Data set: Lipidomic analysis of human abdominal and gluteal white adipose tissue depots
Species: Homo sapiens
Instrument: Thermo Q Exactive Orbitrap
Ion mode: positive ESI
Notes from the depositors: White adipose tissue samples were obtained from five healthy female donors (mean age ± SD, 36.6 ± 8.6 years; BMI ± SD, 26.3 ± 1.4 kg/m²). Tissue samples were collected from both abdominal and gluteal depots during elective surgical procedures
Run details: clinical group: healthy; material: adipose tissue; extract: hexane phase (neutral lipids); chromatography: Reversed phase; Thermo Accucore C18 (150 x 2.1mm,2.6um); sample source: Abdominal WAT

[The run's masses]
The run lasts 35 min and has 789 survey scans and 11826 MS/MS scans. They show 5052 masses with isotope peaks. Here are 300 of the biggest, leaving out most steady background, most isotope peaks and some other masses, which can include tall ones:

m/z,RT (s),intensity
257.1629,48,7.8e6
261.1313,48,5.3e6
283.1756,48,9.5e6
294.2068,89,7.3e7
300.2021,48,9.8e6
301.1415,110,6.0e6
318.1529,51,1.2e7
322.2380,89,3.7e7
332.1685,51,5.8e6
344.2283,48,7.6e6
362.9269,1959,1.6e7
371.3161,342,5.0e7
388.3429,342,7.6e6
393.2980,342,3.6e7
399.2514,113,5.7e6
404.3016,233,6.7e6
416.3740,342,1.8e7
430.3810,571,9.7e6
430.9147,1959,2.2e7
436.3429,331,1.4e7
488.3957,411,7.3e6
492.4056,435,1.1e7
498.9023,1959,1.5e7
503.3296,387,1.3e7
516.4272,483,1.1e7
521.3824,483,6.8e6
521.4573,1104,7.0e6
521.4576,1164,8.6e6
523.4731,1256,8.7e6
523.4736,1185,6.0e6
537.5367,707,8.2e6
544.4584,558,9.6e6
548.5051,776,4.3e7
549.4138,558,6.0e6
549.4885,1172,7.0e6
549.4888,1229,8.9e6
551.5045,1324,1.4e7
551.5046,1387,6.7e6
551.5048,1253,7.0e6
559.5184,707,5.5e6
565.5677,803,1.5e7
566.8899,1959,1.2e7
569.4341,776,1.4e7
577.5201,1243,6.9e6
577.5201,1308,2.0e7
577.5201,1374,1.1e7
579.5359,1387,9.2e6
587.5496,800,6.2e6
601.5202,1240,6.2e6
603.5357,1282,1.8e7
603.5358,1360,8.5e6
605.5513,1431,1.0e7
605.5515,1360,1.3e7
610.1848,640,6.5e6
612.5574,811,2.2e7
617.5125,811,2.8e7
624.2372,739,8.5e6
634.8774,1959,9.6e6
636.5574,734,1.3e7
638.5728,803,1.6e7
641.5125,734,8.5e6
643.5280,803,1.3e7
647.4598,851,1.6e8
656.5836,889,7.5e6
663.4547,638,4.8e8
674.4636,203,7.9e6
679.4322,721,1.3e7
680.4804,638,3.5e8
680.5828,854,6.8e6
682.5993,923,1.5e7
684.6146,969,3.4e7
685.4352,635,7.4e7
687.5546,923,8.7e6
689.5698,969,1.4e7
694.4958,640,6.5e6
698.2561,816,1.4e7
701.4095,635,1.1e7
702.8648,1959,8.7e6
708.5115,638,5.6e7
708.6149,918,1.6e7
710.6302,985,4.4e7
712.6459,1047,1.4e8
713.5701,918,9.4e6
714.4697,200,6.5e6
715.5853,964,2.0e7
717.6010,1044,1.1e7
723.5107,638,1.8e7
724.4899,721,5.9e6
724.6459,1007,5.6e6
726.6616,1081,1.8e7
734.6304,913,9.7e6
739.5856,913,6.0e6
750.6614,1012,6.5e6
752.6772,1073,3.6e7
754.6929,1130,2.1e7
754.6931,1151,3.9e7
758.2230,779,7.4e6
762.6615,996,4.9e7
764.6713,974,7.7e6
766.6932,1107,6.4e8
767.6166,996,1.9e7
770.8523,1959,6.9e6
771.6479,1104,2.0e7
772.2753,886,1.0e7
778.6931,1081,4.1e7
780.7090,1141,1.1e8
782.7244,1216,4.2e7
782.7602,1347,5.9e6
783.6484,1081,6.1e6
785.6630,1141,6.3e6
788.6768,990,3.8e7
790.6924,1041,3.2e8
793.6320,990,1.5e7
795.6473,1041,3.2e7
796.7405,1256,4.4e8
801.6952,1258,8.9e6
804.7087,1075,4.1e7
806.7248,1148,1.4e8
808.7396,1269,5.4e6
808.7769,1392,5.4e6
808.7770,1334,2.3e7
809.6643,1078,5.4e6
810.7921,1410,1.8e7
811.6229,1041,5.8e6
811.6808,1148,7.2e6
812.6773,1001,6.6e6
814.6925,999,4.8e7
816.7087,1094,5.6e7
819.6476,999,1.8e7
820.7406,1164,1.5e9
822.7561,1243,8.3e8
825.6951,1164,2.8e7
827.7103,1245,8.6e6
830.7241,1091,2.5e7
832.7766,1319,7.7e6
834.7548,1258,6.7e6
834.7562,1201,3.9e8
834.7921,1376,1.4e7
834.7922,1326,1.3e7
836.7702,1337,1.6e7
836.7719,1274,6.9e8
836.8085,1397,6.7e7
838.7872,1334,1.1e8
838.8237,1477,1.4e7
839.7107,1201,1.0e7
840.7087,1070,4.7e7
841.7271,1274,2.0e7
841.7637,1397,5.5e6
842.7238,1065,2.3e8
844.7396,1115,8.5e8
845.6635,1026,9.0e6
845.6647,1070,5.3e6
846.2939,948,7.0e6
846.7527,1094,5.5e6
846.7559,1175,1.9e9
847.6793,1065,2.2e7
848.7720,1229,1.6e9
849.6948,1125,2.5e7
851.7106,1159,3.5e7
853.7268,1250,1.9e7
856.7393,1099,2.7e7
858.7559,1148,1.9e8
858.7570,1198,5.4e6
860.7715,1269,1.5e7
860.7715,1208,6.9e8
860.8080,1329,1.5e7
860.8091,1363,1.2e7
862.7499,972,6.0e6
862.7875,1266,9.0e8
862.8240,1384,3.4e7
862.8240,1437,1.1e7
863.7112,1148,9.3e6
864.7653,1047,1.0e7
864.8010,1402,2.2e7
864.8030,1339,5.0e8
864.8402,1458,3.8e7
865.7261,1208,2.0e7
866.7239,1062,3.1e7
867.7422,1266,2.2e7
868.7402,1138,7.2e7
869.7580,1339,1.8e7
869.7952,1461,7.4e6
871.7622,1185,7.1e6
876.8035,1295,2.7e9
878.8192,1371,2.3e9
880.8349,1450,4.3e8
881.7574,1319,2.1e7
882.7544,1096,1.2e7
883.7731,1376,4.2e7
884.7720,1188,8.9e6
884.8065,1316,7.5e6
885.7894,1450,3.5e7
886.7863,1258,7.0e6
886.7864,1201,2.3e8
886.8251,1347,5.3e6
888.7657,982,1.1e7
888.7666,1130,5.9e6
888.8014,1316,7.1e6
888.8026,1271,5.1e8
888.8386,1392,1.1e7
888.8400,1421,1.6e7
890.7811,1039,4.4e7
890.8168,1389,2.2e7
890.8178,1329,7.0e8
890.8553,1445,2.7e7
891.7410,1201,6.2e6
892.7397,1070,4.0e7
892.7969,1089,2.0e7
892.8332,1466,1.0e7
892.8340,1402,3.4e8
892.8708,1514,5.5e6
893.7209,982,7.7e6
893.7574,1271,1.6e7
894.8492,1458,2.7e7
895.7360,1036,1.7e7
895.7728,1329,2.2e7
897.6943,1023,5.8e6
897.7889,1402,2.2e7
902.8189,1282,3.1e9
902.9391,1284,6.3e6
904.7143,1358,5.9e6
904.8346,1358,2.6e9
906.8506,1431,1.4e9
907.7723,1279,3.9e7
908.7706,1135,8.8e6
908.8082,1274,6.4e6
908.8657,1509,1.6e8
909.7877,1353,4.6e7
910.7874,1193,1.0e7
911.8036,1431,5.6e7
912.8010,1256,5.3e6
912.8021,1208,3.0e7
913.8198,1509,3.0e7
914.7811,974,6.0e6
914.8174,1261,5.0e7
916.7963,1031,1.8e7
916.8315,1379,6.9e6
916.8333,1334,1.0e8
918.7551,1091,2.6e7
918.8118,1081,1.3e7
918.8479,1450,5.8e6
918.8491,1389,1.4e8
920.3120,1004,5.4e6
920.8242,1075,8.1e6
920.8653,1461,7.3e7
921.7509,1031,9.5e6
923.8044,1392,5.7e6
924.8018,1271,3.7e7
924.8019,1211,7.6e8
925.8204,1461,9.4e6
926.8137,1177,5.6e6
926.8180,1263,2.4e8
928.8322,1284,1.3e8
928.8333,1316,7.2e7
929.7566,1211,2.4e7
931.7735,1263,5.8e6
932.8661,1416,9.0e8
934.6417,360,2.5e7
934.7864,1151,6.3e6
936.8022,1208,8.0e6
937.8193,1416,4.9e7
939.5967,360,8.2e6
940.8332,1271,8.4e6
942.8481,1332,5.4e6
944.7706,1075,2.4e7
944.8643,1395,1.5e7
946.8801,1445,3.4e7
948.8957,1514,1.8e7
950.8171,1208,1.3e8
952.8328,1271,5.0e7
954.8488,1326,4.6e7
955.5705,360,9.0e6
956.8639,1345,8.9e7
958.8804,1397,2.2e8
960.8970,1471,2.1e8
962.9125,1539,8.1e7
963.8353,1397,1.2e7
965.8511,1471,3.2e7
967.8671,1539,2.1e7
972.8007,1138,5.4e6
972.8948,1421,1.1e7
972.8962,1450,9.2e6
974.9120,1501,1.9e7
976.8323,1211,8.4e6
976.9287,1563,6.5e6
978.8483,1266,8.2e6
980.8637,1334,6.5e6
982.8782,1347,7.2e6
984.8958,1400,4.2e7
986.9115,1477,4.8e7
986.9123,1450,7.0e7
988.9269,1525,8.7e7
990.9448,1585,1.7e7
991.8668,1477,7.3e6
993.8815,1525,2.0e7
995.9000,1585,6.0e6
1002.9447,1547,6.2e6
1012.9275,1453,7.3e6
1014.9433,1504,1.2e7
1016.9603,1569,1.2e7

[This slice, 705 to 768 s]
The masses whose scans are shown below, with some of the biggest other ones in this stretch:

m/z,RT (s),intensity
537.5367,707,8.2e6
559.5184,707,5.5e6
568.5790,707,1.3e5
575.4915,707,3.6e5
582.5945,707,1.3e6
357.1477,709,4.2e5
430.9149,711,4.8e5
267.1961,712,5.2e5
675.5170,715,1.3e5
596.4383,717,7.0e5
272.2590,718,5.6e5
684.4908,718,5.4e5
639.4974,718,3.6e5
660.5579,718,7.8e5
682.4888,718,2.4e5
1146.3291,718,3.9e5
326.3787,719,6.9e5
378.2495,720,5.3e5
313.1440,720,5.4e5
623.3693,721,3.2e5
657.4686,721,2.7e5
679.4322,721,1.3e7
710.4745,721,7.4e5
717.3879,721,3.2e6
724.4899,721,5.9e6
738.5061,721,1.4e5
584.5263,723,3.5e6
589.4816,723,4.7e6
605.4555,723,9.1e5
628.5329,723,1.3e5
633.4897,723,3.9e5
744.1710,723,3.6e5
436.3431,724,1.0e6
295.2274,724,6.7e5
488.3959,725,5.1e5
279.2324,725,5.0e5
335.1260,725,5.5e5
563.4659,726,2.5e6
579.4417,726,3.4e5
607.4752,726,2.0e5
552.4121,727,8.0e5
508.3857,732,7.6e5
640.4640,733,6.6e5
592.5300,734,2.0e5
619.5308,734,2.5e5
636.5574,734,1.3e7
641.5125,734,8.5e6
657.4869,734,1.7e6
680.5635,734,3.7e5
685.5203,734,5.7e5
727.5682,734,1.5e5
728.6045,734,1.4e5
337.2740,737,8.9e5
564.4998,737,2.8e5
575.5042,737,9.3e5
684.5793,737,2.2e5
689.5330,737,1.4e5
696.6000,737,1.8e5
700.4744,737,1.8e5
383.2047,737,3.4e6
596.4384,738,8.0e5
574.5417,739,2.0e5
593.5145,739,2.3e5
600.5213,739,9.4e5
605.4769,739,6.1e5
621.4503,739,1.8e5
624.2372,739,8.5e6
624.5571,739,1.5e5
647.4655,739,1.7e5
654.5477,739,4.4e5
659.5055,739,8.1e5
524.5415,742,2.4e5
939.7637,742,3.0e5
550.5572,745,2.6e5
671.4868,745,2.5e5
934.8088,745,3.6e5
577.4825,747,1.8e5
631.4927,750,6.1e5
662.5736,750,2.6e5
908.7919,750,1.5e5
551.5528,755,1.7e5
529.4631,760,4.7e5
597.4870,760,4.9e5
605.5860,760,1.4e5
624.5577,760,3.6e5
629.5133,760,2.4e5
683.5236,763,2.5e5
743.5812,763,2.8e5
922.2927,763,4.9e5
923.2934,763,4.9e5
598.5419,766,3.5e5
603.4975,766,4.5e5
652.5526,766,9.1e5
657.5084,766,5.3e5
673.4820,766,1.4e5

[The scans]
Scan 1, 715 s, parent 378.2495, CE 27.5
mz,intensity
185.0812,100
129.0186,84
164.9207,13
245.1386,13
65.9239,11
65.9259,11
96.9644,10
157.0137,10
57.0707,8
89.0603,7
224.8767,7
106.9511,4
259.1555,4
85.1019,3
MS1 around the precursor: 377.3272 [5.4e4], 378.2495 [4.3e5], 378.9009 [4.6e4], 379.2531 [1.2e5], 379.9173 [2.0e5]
Assigned product ions: 245.1386 C12H21O5+, 185.0812 C9H13O4+, 129.0186 C5H5O4+. [M+NH4]+ of C18H32O7, probably Tributyl citrate, CCCCOC(=O)CC(O)(CC(=O)OCCCC)C(=O)OCCCC. Confidence 0.72. Class: Carboxylic acids and derivatives.
Possible structures for C18H32O7 [M+NH4]+ (probability): Tributyl citrate, CCCCOC(=O)CC(O)(CC(=O)OCCCC)C(=O)OCCCC (72%) | tris(2-methylpropyl) 2-hydroxypropane-1,2,3-tricarboxylate, CC(C)COC(=O)CC(O)(CC(=O)OCC(C)C)C(=O)OCC(C)C (5%) | dibutyl 2-(1-butylperoxyethenyl)-2-hydroxybutanedioate, C=C(OOCCCC)C(O)(CC(=O)OCCCC)C(=O)OCCCC (3%) | something else (20%)

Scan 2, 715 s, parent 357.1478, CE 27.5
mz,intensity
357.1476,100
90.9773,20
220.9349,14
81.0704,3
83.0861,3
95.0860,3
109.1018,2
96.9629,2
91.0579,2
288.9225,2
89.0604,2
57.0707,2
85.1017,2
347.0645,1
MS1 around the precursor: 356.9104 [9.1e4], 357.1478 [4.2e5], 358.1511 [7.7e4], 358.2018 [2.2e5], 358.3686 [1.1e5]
Small ions: 109.1018 C8H13+, 95.0860 C7H11+, 89.0604 C4H9O2+, 83.0861 C6H11+, 81.0704 C6H9+.

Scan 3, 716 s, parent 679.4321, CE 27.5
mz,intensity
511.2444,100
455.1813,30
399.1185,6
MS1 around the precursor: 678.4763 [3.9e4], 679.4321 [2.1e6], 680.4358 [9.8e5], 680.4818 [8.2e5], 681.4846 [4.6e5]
Ranked ion formulas (unconfirmed): C52H55+, score 0.10.

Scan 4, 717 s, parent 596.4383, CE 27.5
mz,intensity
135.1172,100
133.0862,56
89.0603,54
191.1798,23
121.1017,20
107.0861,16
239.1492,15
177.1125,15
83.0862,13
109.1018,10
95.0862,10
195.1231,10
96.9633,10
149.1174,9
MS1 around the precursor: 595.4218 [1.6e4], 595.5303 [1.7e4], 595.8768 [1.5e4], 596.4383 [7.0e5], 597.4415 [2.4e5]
Peaks explained: 191.1798 C14H23+, 133.0862 C6H13O3+, 107.0861 C8H11+, 89.0603 C4H9O2+. Best ion formula, uncertain: C30H62NO10+. Confidence 0.52.

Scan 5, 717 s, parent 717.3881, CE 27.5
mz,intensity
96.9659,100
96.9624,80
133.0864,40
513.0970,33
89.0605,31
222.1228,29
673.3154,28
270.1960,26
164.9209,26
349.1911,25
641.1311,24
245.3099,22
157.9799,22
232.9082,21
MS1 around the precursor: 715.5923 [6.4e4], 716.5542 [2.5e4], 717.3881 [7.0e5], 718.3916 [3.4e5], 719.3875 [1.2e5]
Small ions: 133.0864 C6H13O3+, 89.0605 C4H9O2+. Commonly read as 133.0864 (polyethylene glycol unit), 89.0605 (polyethylene glycol unit), though other structures fit.

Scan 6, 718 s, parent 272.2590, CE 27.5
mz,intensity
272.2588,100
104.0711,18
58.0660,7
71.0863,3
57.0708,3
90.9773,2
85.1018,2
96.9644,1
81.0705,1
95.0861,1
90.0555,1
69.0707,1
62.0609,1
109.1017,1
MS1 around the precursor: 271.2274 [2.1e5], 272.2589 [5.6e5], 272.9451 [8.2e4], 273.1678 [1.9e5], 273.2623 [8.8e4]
Fragment formulas: 104.0711 C4H10NO2+, 85.1018 C6H13+, 81.0705 C6H9+, 71.0863 C5H11+, 58.0660 C3H8N+, 57.0708 C4H9+. [M+H]+ of C16H33NO2; a weak lead is 2-(Dodecyldimethylammonio)acetate, CCCCCCCCCCCC[N+](C)(C)CC(=O)[O-] or something close to it. Confidence 0.69. Class: Carboxylic acids and derivatives.

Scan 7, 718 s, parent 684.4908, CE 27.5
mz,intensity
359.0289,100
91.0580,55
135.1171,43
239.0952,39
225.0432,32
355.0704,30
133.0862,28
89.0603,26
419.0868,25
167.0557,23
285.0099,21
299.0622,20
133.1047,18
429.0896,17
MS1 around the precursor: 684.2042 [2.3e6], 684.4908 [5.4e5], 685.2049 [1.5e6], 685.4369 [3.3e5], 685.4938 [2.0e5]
Likely siloxane background ion. A better scan would help confirm this. Confidence 0.93. The spectrum may be mixed.

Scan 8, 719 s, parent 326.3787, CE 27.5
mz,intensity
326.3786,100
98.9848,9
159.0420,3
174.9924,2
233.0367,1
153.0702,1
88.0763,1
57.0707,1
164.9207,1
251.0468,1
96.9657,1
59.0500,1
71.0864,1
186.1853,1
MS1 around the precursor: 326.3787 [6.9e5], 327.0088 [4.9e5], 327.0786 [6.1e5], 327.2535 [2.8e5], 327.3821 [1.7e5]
Fragment formulas: 71.0864 C5H11+, 57.0707 C4H9+. Best ion formula, uncertain: C22H48N+.

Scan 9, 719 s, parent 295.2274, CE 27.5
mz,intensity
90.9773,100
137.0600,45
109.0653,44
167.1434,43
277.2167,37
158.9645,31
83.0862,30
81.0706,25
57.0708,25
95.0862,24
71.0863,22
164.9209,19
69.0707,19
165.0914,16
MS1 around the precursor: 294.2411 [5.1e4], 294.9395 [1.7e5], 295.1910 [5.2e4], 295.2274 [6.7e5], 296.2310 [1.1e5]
Precursor loses H2O to 277.2167. Fragment formulas: 277.2167 C18H29O2+, 167.1434 C11H19O+, 137.0600 C8H9O2+, 109.0653 C7H9O+, 83.0862 C6H11+, 81.0706 C6H9+. Composition C18H31O3+; not identified further. Confidence 0.99.

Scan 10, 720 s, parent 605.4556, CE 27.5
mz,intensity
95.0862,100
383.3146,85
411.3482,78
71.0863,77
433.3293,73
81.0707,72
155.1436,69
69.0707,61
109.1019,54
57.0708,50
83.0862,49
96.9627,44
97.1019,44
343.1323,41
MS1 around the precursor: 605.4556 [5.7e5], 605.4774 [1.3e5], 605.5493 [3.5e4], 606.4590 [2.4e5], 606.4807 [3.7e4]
Best ion formula, uncertain: C35H66KO5+.

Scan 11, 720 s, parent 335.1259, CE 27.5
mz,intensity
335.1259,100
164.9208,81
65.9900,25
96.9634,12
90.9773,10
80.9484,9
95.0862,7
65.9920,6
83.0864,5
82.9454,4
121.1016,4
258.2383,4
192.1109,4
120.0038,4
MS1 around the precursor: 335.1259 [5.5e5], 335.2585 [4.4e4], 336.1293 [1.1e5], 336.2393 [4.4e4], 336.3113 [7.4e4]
Composition C19H20NaO4+; not identified further. This ion alone may not settle the call. Some main peaks are unassigned, so the spectrum may be mixed.

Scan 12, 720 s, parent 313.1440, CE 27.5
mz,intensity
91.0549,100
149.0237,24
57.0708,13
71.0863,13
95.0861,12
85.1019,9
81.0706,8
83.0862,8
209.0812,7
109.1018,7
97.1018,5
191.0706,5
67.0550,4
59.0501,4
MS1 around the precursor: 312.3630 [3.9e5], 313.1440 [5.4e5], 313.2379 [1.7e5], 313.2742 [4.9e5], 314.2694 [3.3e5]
Likely Benzyl butyl phthalate, CCCCOC(=O)c1ccccc1C(=O)OCc1ccccc1 or a close isomer (C19H20O4, [M+H]+). Confidence 0.87. Class: Benzene and substituted derivatives. The spectrum may be mixed.

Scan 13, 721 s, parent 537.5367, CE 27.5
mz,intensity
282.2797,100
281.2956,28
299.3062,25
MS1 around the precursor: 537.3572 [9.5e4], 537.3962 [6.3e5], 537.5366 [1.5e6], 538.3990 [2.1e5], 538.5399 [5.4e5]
Assigned ions: 299.3062 C18H39N2O+, 282.2797 C18H36NO+, 281.2956 C18H37N2+. Likely N-[2-(hexadecanoylamino)ethyl]hexadecanamide, CCCCCCCCCCCCCCCC(=O)NCCNC(=O)CCCCCCCCCCCCCCC or a close isomer (C34H68N2O2, [M+H]+). Confidence 0.73. Class: Fatty Acyls.

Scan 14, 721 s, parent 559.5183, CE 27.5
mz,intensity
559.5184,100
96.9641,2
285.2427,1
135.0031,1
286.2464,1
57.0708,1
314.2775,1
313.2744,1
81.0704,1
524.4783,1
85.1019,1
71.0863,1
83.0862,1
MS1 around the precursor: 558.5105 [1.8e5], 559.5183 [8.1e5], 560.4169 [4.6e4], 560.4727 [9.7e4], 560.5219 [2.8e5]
Elutes with scan 13, and together they fit one molecule, C34H68N2O2, as [M+H]+ there and [M+Na]+ here. Going by this scan only: Likely inorganic or metal-containing ion. A better scan would help confirm this. Confidence 0.78.

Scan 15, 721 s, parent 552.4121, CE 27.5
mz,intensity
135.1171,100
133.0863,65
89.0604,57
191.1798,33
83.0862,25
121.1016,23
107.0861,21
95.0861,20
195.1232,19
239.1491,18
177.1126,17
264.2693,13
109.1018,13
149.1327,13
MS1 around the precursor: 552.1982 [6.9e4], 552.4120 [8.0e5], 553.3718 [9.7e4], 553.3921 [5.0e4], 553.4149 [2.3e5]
Assigned ions: 133.0863 C6H13O3+, 89.0604 C4H9O2+. Best ion formula, uncertain: C28H58NO9+. Confidence 0.64.

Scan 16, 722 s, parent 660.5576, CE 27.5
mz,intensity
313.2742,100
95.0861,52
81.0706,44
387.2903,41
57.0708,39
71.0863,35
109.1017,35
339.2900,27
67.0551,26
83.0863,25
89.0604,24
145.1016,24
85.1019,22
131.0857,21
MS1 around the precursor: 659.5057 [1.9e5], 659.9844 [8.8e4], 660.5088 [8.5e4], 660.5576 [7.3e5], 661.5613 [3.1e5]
Assigned ions: 387.2903 C25H39O3+, 313.2742 C19H37O3+, 95.0861 C7H11+, 81.0706 C6H9+. Best ion formula, uncertain: C41H74NO5+.

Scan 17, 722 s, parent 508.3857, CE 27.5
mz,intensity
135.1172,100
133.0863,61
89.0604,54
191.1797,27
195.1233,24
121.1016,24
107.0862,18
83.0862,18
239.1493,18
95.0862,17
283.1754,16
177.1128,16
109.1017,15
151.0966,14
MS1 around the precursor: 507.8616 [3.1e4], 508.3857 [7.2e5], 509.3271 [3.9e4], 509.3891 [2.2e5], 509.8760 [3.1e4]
Fragment formulas: 133.0863 C6H13O3+, 89.0604 C4H9O2+. C26H54NO8+; most likely C26H50O8 as [M+NH4]+. No structure assigned. Confidence 0.78.

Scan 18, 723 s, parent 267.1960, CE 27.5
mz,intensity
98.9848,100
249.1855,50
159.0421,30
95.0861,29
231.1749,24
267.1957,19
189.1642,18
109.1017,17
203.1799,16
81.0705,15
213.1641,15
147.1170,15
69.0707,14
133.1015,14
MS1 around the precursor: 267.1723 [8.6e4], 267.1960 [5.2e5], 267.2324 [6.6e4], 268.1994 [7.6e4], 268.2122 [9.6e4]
Precursor loses H2O to 249.1855, 2 H2O to 231.1749, 3 H2O to 213.1641, CH2O2 + H2O to 203.1799. Fragments: 249.1855 C16H25O2+, 231.1749 C16H23O+, 203.1799 C15H23+, 189.1642 C14H21+, 109.1017 C8H13+, 95.0861 C7H11+. Composition C16H27O3+; not identified further. Confidence 0.96.

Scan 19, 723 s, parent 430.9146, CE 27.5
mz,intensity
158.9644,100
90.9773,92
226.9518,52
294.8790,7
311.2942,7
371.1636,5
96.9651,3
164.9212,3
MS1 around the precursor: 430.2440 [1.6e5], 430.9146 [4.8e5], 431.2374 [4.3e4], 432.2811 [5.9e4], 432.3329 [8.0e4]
Likely salt cluster ion. Confidence 0.84.

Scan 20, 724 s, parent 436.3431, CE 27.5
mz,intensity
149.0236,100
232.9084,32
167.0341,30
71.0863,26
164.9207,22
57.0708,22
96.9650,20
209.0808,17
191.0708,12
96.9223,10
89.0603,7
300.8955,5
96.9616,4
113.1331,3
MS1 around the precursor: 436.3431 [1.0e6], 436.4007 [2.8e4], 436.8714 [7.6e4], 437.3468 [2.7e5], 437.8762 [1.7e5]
Assigned product ions: 167.0341 C8H7O4+, 149.0236 C8H5O3+, 71.0863 C5H11+, 57.0708 C4H9+. [M+NH4]+ of C26H42O4; a weak lead is Diisononyl phthalate, CC(C)CCCCCCOC(=O)c1ccccc1C(=O)OCCCCCCC(C)C or something close to it. Confidence 0.68. Class: Benzene and substituted derivatives.
Possible structures for C26H42O4 [M+NH4]+ (probability): Diisononyl phthalate, CC(C)CCCCCCOC(=O)c1ccccc1C(=O)OCCCCCCC(C)C (27%) | 3-O-pentadecyl 1-O-propyl benzene-1,3-dicarboxylate, CCCCCCCCCCCCCCCOC(=O)c1cccc(C(=O)OCCC)c1 (3%) | Dinonyl phthalate, CCCCCCCCCOC(=O)c1ccccc1C(=O)OCCCCCCCCC (3%) | Octyl decyl phthalate, CCCCCCCCCCOC(=O)c1ccccc1C(=O)OCCCCCCCC (3%) | something else (64%)

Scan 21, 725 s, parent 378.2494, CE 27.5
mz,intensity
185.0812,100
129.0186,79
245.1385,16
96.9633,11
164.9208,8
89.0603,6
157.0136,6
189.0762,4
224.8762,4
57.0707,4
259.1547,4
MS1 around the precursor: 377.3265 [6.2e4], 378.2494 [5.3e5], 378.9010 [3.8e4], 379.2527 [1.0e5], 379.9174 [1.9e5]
[M+NH4]+ of C18H32O7, probably Tributyl citrate, CCCCOC(=O)CC(O)(CC(=O)OCCCC)C(=O)OCCCC. Confidence 0.72. Class: Carboxylic acids and derivatives.
Possible structures for C18H32O7 [M+NH4]+ (probability): Tributyl citrate, CCCCOC(=O)CC(O)(CC(=O)OCCCC)C(=O)OCCCC (72%) | tris(2-methylpropyl) 2-hydroxypropane-1,2,3-tricarboxylate, CC(C)COC(=O)CC(O)(CC(=O)OCC(C)C)C(=O)OCC(C)C (5%) | dibutyl 2-(1-butylperoxyethenyl)-2-hydroxybutanedioate, C=C(OOCCCC)C(O)(CC(=O)OCCCC)C(=O)OCCCC (3%) | something else (20%)

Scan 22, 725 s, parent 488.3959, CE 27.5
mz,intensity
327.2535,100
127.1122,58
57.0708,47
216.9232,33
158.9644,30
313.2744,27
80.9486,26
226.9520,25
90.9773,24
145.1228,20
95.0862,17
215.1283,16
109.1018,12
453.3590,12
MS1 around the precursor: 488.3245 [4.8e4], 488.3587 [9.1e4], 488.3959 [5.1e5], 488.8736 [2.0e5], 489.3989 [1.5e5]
Precursor loses H2O + NH3 to 453.3590. Fragment formulas: 327.2535 C19H35O4+, 313.2744 C19H37O3+, 145.1228 C8H17O2+, 127.1122 C8H15O+, 95.0862 C7H11+, 57.0708 C4H9+. Best ion formula, uncertain: C27H54NO6+.

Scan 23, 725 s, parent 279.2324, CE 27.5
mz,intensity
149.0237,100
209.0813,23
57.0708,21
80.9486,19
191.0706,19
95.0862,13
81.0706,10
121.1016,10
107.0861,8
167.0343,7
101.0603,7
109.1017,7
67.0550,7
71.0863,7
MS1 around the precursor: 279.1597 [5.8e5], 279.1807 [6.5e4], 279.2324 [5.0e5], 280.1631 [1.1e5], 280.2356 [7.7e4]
Composition C18H31O2+; not identified further. This ion alone may not settle the call. Some main peaks are unassigned, so the spectrum may be mixed. The spectrum may be mixed.

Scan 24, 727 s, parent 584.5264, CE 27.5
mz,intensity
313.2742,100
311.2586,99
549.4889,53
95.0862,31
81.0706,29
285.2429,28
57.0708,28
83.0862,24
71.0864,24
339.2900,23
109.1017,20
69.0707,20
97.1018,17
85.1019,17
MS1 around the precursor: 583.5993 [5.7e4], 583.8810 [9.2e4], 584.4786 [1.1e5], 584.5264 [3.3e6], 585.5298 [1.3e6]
Appears at about the same time as scan 10, and together they fit one molecule, C35H66O5, as [M+K]+ there and [M+NH4]+ here. [M+NH4]+ of DG 16:0_16:1, C35H66O5 (rule-based lipid annotation).

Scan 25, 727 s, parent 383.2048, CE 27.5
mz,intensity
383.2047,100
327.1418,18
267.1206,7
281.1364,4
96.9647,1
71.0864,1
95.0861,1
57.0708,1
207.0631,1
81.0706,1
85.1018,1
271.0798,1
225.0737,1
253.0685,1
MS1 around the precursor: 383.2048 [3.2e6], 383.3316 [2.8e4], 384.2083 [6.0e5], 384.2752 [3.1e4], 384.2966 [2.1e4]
Assigned product ions: 327.1418 C14H24NaO7+, 281.1364 C13H22NaO5+, 71.0864 C5H11+. [M+Na]+ of C18H32O7, probably Tributyl citrate, CCCCOC(=O)CC(O)(CC(=O)OCCCC)C(=O)OCCCC. Confidence 0.89. Class: Carboxylic acids and derivatives.
Possible structures for C18H32O7 [M+Na]+ (probability): Tributyl citrate, CCCCOC(=O)CC(O)(CC(=O)OCCCC)C(=O)OCCCC (89%) | tris(2-methylpropyl) 2-hydroxypropane-1,2,3-tricarboxylate, CC(C)COC(=O)CC(O)(CC(=O)OCC(C)C)C(=O)OCC(C)C (6%) | something else (5%)

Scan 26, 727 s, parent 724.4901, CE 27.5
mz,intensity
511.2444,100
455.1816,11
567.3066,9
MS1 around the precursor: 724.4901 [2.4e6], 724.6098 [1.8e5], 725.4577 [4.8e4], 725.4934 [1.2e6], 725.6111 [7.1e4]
C38H72NNaO8P+; most likely C38H72NO8P as [M+Na]+. No structure assigned. A better scan would help confirm this. Confidence 0.79.

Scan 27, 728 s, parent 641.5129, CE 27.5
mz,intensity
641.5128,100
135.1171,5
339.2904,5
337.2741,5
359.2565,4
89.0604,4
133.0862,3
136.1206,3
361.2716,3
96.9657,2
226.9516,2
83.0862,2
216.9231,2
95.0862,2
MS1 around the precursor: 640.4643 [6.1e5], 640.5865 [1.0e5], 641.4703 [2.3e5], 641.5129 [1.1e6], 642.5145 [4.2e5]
Assigned ions: 359.2565 C21H36NaO3+, 339.2904 C21H39O3+, 337.2741 C19H38NaO3+. C39H70NaO5+; most likely C39H70O5 as [M+Na]+. No structure assigned. Confidence 0.97. Class: Glycerolipids.

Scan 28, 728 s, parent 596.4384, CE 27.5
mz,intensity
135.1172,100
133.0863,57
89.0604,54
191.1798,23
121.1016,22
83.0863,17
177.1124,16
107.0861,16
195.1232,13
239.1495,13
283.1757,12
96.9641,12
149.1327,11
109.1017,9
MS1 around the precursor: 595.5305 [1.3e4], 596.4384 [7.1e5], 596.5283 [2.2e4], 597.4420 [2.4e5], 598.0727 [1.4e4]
Peaks explained: 191.1798 C14H23+, 133.0863 C6H13O3+, 89.0604 C4H9O2+, 83.0863 C6H11+. Best ion formula, uncertain: C30H62NO10+. Confidence 0.52.

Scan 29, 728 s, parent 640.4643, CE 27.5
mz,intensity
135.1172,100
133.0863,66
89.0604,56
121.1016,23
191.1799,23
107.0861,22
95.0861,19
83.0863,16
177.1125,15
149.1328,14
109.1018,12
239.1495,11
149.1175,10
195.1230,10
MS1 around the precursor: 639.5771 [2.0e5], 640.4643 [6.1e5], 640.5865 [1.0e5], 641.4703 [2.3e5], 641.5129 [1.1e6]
Best ion formula, uncertain: C32H66NO11+. This spectrum alone may not be enough to confirm it. Confidence 0.79.

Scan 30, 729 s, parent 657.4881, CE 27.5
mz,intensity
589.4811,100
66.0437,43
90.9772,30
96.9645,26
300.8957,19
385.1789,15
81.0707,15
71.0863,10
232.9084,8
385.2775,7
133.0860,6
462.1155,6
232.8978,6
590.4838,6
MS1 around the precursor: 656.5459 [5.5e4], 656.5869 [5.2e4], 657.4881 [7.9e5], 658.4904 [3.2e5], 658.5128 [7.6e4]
Comes out with scan 27, and together they fit one molecule, C39H70O5, as [M+Na]+ there and [M+K]+ here. Without that clue: Best ion formula, uncertain: C37H70O7P+. A better scan would help confirm this. Some main peaks are unassigned, so the spectrum may be mixed.

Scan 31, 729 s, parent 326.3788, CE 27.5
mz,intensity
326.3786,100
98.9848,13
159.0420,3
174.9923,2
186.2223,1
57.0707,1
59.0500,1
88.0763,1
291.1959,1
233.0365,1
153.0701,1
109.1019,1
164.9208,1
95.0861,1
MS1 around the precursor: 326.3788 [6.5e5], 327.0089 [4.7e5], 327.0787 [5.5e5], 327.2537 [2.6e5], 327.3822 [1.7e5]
Assigned product ions: 186.2223 C12H28N+, 57.0707 C4H9+. Best ion formula, uncertain: C22H48N+.

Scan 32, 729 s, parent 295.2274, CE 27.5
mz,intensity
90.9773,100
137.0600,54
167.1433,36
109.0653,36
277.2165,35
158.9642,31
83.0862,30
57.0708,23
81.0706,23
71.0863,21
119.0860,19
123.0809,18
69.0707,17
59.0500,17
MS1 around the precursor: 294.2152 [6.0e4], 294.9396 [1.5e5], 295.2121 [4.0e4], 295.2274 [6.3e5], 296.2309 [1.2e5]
Composition C18H31O3+; not identified further. Confidence 0.99.

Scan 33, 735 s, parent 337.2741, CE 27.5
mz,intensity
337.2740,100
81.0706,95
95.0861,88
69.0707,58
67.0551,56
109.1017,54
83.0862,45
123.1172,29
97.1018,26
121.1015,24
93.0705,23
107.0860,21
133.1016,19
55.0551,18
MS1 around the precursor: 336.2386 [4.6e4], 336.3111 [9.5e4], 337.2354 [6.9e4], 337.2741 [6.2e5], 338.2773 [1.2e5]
Appears at about the same time as scan 27, which has this ion among its fragments, so it may be a piece broken off in the ion source. Going by this scan only: Peaks explained: 109.1017 C8H13+, 95.0861 C7H11+, 83.0862 C6H11+, 81.0706 C6H9+, 69.0707 C5H9+, 67.0551 C5H7+. Composition C21H37O3+; not identified further. Confidence 1.00.

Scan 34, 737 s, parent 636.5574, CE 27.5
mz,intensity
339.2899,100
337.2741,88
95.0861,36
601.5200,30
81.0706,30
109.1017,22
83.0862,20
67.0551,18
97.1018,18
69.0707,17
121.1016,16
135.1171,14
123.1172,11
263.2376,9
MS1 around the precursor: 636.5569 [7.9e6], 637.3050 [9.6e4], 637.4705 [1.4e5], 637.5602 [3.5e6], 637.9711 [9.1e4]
Comes out with scan 27, and the two masses fit one molecule, C39H70O5, as [M+Na]+ there and [M+NH4]+ here. Fragments: 339.2899 C21H39O3+, 337.2741 C21H37O3+, 95.0861 C7H11+. [M+NH4]+ of DG 18:1_18:2, C39H70O5 (rule-based lipid annotation).

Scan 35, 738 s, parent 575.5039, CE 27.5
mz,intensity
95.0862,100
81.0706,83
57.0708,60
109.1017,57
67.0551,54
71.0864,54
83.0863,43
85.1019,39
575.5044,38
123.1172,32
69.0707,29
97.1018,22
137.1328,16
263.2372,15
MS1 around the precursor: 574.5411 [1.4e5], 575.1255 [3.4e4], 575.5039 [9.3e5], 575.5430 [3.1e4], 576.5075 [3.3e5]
Assigned product ions: 95.0862 C7H11+, 81.0706 C6H9+, 57.0708 C4H9+. C37H67O4+; most likely C37H68O5 as [M+H-H2O]+. No structure assigned. Confidence 0.95. Class: Glycerolipids.

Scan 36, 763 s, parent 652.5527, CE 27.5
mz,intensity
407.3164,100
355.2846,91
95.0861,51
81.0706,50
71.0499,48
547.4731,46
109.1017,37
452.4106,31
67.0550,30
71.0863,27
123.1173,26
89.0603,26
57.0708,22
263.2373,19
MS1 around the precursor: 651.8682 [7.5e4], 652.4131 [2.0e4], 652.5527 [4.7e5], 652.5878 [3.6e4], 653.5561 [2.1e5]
Assigned ions: 407.3164 C25H43O4+, 95.0861 C7H11+, 81.0706 C6H9+, 71.0499 C4H7O+. Composition C39H74NO6+; not identified further. Confidence 0.97. Class: Glycerolipids.

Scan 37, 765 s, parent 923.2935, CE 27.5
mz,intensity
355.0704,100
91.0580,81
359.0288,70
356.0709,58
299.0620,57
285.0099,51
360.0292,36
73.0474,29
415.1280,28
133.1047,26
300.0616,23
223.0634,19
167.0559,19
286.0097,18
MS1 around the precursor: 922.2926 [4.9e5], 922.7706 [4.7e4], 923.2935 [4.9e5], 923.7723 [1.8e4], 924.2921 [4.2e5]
Likely siloxane background ion. Confidence 0.95.

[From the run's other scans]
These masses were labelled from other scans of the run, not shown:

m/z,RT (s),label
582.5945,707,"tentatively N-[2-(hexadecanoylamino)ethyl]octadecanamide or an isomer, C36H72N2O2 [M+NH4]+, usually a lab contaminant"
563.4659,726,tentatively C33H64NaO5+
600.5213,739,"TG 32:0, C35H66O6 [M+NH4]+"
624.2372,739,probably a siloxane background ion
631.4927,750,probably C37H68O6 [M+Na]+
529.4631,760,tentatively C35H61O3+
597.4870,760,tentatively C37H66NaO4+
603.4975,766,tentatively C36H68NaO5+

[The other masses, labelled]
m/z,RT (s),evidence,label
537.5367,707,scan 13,"likely N-[2-(hexadecanoylamino)ethyl]hexadecanamide or an isomer, C34H68N2O2 [M+H]+, usually a lab contaminant"
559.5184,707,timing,"probably [M+Na]+ of the molecule that gives 537.5367 (likely N-[2-(hexadecanoylamino)ethyl]hexadecanamide or an isomer), usually a lab contaminant"
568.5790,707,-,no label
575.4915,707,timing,"probably [M+K]+ of the molecule that gives 537.5367 (likely N-[2-(hexadecanoylamino)ethyl]hexadecanamide or an isomer), usually a lab contaminant"
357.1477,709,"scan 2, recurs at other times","no label (perhaps background, or a peak's tail)"
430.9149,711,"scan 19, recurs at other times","probably a salt cluster ion (perhaps background, or a peak's tail)"
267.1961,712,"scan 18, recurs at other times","C16H27O3+ (perhaps background, or a peak's tail)"
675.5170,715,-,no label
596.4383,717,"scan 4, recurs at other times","tentatively C30H62NO10+ (perhaps background, or a peak's tail)"
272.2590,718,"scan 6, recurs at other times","tentatively 2-(Dodecyldimethylammonio)acetate or an isomer, C16H33NO2 [M+H]+, usually a lab contaminant (perhaps background, or a peak's tail)"
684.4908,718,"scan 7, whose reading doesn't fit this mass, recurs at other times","no label (perhaps background, or a peak's tail)"
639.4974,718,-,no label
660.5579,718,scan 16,tentatively C41H74NO5+
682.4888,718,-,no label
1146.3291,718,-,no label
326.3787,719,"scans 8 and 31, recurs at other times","tentatively C22H48N+ (perhaps background, or a peak's tail)"
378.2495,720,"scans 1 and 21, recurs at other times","likely Tributyl citrate, C18H32O7 [M+NH4]+, usually a lab contaminant (perhaps background, or a peak's tail)"
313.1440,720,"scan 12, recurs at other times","likely Benzyl butyl phthalate or an isomer, C19H20O4 [M+H]+ (the spectrum may be mixed), usually a lab contaminant (perhaps background, or a peak's tail)"
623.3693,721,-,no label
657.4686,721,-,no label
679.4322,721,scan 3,no label
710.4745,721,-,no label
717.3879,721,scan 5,no label
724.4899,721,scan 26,probably C38H72NO8P [M+Na]+
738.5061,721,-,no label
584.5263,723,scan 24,"DG 16:0_16:1, C35H66O5 [M+NH4]+"
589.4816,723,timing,probably [M+Na]+ of the molecule that gives 584.5263 (DG 16:0_16:1)
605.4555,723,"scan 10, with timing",probably [M+K]+ of the molecule that gives 584.5263 (DG 16:0_16:1)
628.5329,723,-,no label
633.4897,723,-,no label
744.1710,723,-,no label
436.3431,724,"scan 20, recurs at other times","tentatively Diisononyl phthalate or an isomer, C26H42O4 [M+NH4]+, usually a lab contaminant (perhaps background, or a peak's tail)"
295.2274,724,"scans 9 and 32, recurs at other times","C18H31O3+ (perhaps background, or a peak's tail)"
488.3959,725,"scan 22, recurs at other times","tentatively C27H54NO6+ (perhaps background, or a peak's tail)"
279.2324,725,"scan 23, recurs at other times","probably C18H31O2+ (the spectrum may be mixed) (perhaps background, or a peak's tail)"
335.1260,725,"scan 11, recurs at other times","probably C19H20NaO4+ (the spectrum may be mixed) (perhaps background, or a peak's tail)"
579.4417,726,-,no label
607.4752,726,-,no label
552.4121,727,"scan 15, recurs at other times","tentatively C28H58NO9+ (perhaps background, or a peak's tail)"
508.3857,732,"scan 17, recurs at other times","probably C26H50O8 [M+NH4]+ (perhaps background, or a peak's tail)"
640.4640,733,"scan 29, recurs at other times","tentatively C32H66NO11+ (perhaps background, or a peak's tail)"
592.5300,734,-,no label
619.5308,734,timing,probably [M+H]+ of the molecule that gives 636.5574 (DG 18:1_18:2)
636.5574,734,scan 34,"DG 18:1_18:2, C39H70O5 [M+NH4]+"
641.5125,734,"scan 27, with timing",probably [M+Na]+ of the molecule that gives 636.5574 (DG 18:1_18:2)
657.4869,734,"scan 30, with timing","tentatively C37H70O7P+ (the spectrum may be mixed), though it may just be [M+K]+ of the molecule that gives 636.5574 (DG 18:1_18:2)"
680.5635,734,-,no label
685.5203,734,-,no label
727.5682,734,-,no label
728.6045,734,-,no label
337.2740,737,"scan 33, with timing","C21H37O3+, probably an in-source fragment of the molecule that gives 636.5574 (DG 18:1_18:2)"
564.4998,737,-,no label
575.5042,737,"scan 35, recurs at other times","probably C37H68O5 [M+H-H2O]+ (perhaps background, or a peak's tail)"
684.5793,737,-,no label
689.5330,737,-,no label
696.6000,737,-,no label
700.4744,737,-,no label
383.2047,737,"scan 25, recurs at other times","likely Tributyl citrate, C18H32O7 [M+Na]+, usually a lab contaminant (perhaps background, or a peak's tail)"
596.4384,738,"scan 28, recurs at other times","tentatively C30H62NO10+ (perhaps background, or a peak's tail)"
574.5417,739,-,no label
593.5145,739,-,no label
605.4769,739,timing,probably [M+Na]+ of the molecule that gives 600.5213 (TG 32:0)
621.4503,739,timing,probably [M+K]+ of the molecule that gives 600.5213 (TG 32:0)
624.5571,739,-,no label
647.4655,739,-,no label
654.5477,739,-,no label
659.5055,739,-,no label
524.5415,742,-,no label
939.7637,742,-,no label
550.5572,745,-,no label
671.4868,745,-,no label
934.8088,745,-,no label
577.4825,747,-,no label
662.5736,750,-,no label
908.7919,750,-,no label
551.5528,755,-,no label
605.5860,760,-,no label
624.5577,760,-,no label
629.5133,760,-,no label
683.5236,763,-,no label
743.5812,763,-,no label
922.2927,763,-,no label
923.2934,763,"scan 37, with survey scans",probably an isotope peak of 922.2927
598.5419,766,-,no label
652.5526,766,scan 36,"C39H74NO6+, which with 657.5084 and 673.4820 fits [M+NH4]+ of C39H70O6"
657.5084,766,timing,probably [M+Na]+ of the molecule that gives 652.5526 (C39H70O6)
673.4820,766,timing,probably [M+K]+ of the molecule that gives 652.5526 (C39H70O6)

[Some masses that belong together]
- At 707 s, 3 masses probably come from one molecule, likely N-[2-(hexadecanoylamino)ethyl]hexadecanamide or an isomer (C34H68N2O2), usually a lab contaminant: 537.5367 [M+H]+, 559.5184 [M+Na]+ and 575.4915 [M+K]+.
- At 723 s, 3 masses probably come from one molecule, DG 16:0_16:1 (C35H66O5): 584.5263 [M+NH4]+, 589.4816 [M+Na]+ and 605.4555 [M+K]+.
- At 734 s, 4 masses probably come from one molecule, DG 18:1_18:2 (C39H70O5): 636.5574 [M+NH4]+, 619.5308 [M+H]+, 641.5125 [M+Na]+ and 337.2740 fragment.
- At 739 s, 3 masses probably come from one molecule, TG 32:0 (C35H66O6): 600.5213 [M+NH4]+, 605.4769 [M+Na]+ and 621.4503 [M+K]+.
- At 766 s, 3 masses probably come from one molecule, C39H70O6: 652.5526 [M+NH4]+, 657.5084 [M+Na]+ and 673.4820 [M+K]+.